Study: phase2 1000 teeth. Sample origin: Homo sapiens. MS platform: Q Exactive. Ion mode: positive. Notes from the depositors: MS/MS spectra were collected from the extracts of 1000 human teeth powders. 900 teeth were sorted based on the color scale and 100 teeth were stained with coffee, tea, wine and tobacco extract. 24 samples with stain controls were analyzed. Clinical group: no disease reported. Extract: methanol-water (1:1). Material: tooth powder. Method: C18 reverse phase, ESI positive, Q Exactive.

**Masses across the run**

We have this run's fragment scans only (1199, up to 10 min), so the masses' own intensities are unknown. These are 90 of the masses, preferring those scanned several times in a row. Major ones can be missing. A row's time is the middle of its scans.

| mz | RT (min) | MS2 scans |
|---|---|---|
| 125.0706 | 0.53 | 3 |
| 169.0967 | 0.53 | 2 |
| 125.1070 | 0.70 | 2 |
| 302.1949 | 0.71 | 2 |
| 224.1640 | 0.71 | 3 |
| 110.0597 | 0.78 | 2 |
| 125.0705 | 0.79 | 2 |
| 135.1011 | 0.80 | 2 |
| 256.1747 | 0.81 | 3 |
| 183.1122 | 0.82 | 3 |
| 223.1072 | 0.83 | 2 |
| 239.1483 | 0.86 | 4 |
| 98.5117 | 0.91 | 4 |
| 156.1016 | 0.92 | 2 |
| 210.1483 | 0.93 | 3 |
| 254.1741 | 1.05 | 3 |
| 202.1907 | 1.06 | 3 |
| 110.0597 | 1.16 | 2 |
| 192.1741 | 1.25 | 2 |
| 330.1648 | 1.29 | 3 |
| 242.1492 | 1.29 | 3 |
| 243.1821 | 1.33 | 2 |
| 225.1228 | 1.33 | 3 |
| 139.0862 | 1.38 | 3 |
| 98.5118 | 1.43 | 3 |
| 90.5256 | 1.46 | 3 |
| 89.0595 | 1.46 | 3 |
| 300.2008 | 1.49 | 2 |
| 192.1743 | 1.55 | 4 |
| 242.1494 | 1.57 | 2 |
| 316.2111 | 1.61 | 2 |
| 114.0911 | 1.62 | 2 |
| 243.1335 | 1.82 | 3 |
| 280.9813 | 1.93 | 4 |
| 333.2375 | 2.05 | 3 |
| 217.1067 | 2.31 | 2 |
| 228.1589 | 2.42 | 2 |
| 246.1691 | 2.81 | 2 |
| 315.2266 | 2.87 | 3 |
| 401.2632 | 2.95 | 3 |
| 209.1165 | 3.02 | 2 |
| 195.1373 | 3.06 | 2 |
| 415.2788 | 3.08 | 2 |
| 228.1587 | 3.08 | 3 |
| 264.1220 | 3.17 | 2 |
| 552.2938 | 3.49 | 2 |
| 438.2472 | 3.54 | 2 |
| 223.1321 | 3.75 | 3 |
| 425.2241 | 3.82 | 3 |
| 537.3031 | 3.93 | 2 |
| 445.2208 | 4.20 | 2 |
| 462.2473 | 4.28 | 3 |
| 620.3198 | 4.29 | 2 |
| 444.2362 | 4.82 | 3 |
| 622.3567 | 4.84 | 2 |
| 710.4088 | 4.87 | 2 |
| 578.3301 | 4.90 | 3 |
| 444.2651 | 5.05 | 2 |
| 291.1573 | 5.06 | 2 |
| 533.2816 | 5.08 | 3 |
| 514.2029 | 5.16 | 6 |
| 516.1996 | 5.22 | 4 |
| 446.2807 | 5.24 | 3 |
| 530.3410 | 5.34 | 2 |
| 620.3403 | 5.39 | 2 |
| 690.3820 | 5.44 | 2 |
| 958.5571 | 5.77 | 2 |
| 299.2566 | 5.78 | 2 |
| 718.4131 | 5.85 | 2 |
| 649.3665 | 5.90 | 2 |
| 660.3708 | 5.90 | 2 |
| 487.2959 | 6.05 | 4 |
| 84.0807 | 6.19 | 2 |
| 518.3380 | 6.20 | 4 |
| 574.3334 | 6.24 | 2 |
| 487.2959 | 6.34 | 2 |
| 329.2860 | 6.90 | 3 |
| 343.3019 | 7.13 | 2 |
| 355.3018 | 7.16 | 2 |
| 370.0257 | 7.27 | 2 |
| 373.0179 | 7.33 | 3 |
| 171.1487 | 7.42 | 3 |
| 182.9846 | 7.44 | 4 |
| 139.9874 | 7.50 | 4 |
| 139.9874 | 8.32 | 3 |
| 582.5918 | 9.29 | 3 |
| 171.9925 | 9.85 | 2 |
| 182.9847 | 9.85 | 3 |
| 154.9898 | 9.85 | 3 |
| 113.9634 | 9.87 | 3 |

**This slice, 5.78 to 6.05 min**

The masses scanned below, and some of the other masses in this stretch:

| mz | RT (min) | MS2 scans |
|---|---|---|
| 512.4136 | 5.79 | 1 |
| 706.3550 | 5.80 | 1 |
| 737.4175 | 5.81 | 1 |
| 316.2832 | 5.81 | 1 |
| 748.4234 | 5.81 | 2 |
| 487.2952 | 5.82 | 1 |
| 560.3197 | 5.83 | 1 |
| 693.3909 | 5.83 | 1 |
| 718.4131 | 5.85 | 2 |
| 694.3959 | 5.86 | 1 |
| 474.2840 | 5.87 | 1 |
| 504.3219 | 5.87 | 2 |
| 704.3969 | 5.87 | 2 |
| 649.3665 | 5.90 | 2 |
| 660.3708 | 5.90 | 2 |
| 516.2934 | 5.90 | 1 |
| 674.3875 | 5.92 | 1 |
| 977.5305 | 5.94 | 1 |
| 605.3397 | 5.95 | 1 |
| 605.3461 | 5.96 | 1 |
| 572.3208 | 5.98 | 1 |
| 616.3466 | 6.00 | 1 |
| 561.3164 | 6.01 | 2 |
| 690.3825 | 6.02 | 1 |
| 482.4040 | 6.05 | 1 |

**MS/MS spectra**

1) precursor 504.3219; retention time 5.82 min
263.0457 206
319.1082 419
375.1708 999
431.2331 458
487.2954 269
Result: Tentatively CC(C)(C)c1cc2c(c(C(C)(C)C)c1)OP(=O)(O)Oc1c(cc(C(C)(C)C)cc1C(C)(C)C)C2 (C29H43O4P, [M+NH4]+).
Peak formulas, by exact mass:
- 487.2954: C29H44O4P+ (NH3 lost)
- 431.2331: C25H36O4P+ (C4H11N lost)
- 375.1708: C21H28O4P+ (C8H19N lost)
- 319.1082: C17H20O4P+ (C12H27N lost)
- 263.0457: C13H12O4P+
Chance of each structure for C29H43O4P [M+NH4]+:
- CC(C)(C)c1cc2c(c(C(C)(C)C)c1)OP(=O)(O)Oc1c(cc(C(C)(C)C)cc1C(C)(C)C)C2: 0.63
- other: 0.37

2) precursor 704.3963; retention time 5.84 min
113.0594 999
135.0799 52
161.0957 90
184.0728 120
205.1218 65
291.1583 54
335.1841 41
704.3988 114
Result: Ion C38H58NO11+, likely [M+NH4]+ of C38H54O11; structure open. Class: Benzene and substituted derivatives. This scan alone may not settle the call.
Peak formulas, by exact mass:
- 704.3988: precursor
- 335.1841: C19H27O5+
- 291.1583: C17H23O4+
- 205.1218: C13H17O2+
- 161.0957: C11H13O+
- 135.0799: C9H11O+
- 113.0594: C6H9O2+

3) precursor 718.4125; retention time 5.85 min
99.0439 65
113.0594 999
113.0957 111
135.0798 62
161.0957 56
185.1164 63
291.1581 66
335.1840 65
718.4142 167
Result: Best ion formula, uncertain: C39H60NO11+.
Peak formulas, by exact mass:
- 718.4142: precursor
- 335.1840: C19H27O5+
- 291.1581: C17H23O4+
- 185.1164: C10H17O3+
- 161.0957: C11H13O+
- 135.0798: C9H11O+
- 113.0957: C7H13O+
- 113.0594: C6H9O2+
- 99.0439: C5H7O2+

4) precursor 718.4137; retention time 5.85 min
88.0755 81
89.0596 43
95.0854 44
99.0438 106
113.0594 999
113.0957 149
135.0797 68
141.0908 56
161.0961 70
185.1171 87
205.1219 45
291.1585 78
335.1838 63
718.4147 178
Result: Best ion formula, uncertain: C39H60NO11+.
Peak formulas, by exact mass:
- 718.4147: precursor
- 335.1838: C19H27O5+
- 291.1585: C17H23O4+
- 205.1219: C13H17O2+
- 185.1171: C10H17O3+
- 161.0961: C11H13O+
- 141.0908: C8H13O2+
- 135.0797: C9H11O+
- 113.0957: C7H13O+
- 113.0594: C6H9O2+
- 99.0438: C5H7O2+
- 95.0854: C7H11+
- 88.0755: C4H10NO+

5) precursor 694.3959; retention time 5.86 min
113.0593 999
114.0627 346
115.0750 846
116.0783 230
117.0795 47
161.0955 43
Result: By mass alone: 115.0750 C6H11O2+, 113.0593 C6H9O2+.

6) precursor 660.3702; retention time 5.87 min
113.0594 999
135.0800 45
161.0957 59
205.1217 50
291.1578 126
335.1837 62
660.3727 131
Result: Best ion formula, uncertain: C36H54NO10+. This scan alone may not settle the call.
Peak formulas, by exact mass:
- 660.3727: precursor
- 335.1837: C19H27O5+
- 291.1578: C17H23O4+
- 205.1217: C13H17O2+
- 161.0957: C11H13O+
- 135.0800: C9H11O+
- 113.0594: C6H9O2+

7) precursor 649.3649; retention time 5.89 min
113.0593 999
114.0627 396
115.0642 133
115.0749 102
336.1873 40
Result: By mass alone: 115.0749 C6H11O2+, 113.0593 C6H9O2+.

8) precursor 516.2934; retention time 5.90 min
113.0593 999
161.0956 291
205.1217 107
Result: Ion C29H42NO7+, likely [M+NH4]+ of C29H38O7; structure open. Class: Benzene and substituted derivatives.
Peak formulas, by exact mass:
- 205.1217: C13H17O2+
- 161.0956: C11H13O+
- 113.0593: C6H9O2+

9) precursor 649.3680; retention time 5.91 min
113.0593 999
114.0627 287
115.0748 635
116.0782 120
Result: By mass alone: 115.0748 C6H11O2+, 113.0593 C6H9O2+. Tentative formulas, best first: C34H53N2O10+, score 0.10.

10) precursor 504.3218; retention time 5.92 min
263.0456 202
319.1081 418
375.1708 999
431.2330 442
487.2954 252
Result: Tentatively CC(C)(C)c1cc2c(c(C(C)(C)C)c1)OP(=O)(O)Oc1c(cc(C(C)(C)C)cc1C(C)(C)C)C2 (C29H43O4P, [M+NH4]+).
Peak formulas, by exact mass:
- 487.2954: C29H44O4P+ (NH3 lost)
- 431.2330: C25H36O4P+ (C4H11N lost)
- 375.1708: C21H28O4P+ (C8H19N lost)
- 319.1081: C17H20O4P+ (C12H27N lost)
- 263.0456: C13H12O4P+
Chance of each structure for C29H43O4P [M+NH4]+:
- CC(C)(C)c1cc2c(c(C(C)(C)C)c1)OP(=O)(O)Oc1c(cc(C(C)(C)C)cc1C(C)(C)C)C2: 0.63
- other: 0.37

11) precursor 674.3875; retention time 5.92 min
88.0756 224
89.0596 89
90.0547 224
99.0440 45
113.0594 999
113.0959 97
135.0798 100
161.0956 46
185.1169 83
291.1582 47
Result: Best ion formula, uncertain: C37H56NO10+. Class: Benzene and substituted derivatives.
Peak formulas, by exact mass:
- 291.1582: C17H23O4+
- 185.1169: C10H17O3+
- 161.0956: C11H13O+
- 135.0798: C9H11O+
- 113.0959: C7H13O+
- 113.0594: C6H9O2+
- 99.0440: C5H7O2+

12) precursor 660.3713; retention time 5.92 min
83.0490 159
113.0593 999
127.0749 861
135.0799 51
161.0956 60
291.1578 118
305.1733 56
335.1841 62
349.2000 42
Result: Ion C36H54NO10+, likely [M+NH4]+ of C36H50O10; structure open. Class: Benzene and substituted derivatives.
Peak formulas, by exact mass:
- 349.2000: C20H29O5+
- 335.1841: C19H27O5+
- 305.1733: C18H25O4+
- 291.1578: C17H23O4+
- 161.0956: C11H13O+
- 135.0799: C9H11O+
- 127.0749: C7H11O2+
- 113.0593: C6H9O2+
- 83.0490: C5H7O+

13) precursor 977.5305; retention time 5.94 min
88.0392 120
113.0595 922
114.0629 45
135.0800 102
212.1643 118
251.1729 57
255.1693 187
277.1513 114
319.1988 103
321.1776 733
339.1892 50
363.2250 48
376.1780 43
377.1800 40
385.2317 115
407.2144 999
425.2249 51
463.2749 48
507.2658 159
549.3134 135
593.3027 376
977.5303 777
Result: By mass alone: 135.0800 C9H11O+, 113.0595 C6H9O2+, 88.0392 C3H6NO2+.

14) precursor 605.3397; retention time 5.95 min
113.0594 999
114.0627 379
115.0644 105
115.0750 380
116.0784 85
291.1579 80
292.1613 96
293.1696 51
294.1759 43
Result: By mass alone: 115.0750 C6H11O2+, 113.0594 C6H9O2+.

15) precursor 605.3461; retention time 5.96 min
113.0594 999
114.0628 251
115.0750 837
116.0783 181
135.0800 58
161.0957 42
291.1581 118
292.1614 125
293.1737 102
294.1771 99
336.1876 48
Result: By mass alone: 135.0800 C9H11O+, 115.0750 C6H11O2+, 113.0594 C6H9O2+.

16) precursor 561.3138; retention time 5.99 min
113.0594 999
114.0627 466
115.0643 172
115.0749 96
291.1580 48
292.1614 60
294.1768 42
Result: By mass alone: 115.0749 C6H11O2+, 113.0594 C6H9O2+.

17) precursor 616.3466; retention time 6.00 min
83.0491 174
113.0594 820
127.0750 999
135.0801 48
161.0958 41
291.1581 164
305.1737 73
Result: Ion C34H50NO9+, likely [M+NH4]+ of C34H46O9; structure open. Class: Benzene and substituted derivatives.
Peak formulas, by exact mass:
- 305.1737: C18H25O4+
- 291.1581: C17H23O4+
- 161.0958: C11H13O+
- 135.0801: C9H11O+
- 127.0750: C7H11O2+
- 113.0594: C6H9O2+
- 83.0491: C5H7O+

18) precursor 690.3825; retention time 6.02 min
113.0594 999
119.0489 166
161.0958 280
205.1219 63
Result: [M+NH4]+ of C37H52O11; a weak lead is C=C(C)C(=O)OCCOCCOCCOCCOc1ccc(C(C)(C)c2ccc(OCCOCCOCCOC(=O)C(=C)C)cc2)cc1 or something close to it. Class: Benzene and substituted derivatives.
Peak formulas, by exact mass:
- 205.1219: C13H17O2+
- 161.0958: C11H13O+
- 119.0489: C8H7O+
- 113.0594: C6H9O2+
Chance of each structure for C37H52O11 [M+NH4]+:
- C=C(C)C(=O)OCCOCCOCCOCCOc1ccc(C(C)(C)c2ccc(OCCOCCOCCOC(=O)C(=C)C)cc2)cc1: 0.31
- other: 0.69

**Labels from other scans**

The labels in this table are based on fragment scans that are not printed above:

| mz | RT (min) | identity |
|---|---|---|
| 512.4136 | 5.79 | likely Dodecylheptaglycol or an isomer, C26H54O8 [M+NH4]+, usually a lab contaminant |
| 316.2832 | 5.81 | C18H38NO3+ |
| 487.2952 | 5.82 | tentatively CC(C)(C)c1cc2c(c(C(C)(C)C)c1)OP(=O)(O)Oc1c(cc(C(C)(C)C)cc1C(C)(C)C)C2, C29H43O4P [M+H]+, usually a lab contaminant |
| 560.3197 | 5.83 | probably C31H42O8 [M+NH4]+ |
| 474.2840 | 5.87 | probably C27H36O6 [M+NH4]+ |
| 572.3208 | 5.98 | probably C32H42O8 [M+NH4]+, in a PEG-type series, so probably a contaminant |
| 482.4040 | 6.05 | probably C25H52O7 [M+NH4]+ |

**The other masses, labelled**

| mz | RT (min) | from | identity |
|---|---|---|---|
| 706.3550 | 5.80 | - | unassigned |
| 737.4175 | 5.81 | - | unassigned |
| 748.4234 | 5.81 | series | probably a PEG-type polymer or detergent, in a series with steps of C2H4O |
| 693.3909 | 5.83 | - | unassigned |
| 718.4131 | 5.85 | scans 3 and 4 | tentatively C39H60NO11+ |
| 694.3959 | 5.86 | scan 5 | unassigned |
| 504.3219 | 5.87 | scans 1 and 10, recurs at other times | tentatively CC(C)(C)c1cc2c(c(C(C)(C)C)c1)OP(=O)(O)Oc1c(cc(C(C)(C)C)cc1C(C)(C)C)C2, C29H43O4P [M+NH4]+, usually a lab contaminant (perhaps background, or a peak's tail) |
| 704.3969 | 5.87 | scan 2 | probably C38H54O11 [M+NH4]+, in a PEG-type series, so probably a contaminant |
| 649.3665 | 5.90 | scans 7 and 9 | unassigned |
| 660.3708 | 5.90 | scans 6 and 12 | probably C36H50O10 [M+NH4]+, in a PEG-type series, so probably a contaminant |
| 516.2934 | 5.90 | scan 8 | probably C29H38O7 [M+NH4]+ |
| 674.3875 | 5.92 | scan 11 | tentatively C37H56NO10+ |
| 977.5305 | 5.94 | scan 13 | unassigned |
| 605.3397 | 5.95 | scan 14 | unassigned |
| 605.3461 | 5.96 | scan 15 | unassigned |
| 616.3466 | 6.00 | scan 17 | probably C34H46O9 [M+NH4]+, in a PEG-type series, so probably a contaminant |
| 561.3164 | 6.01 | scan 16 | unassigned |
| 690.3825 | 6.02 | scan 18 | tentatively C=C(C)C(=O)OCCOCCOCCOCCOc1ccc(C(C)(C)c2ccc(OCCOCCOCCOC(=O)C(=C)C)cc2)cc1 or an isomer, C37H52O11 [M+NH4]+, usually a lab contaminant |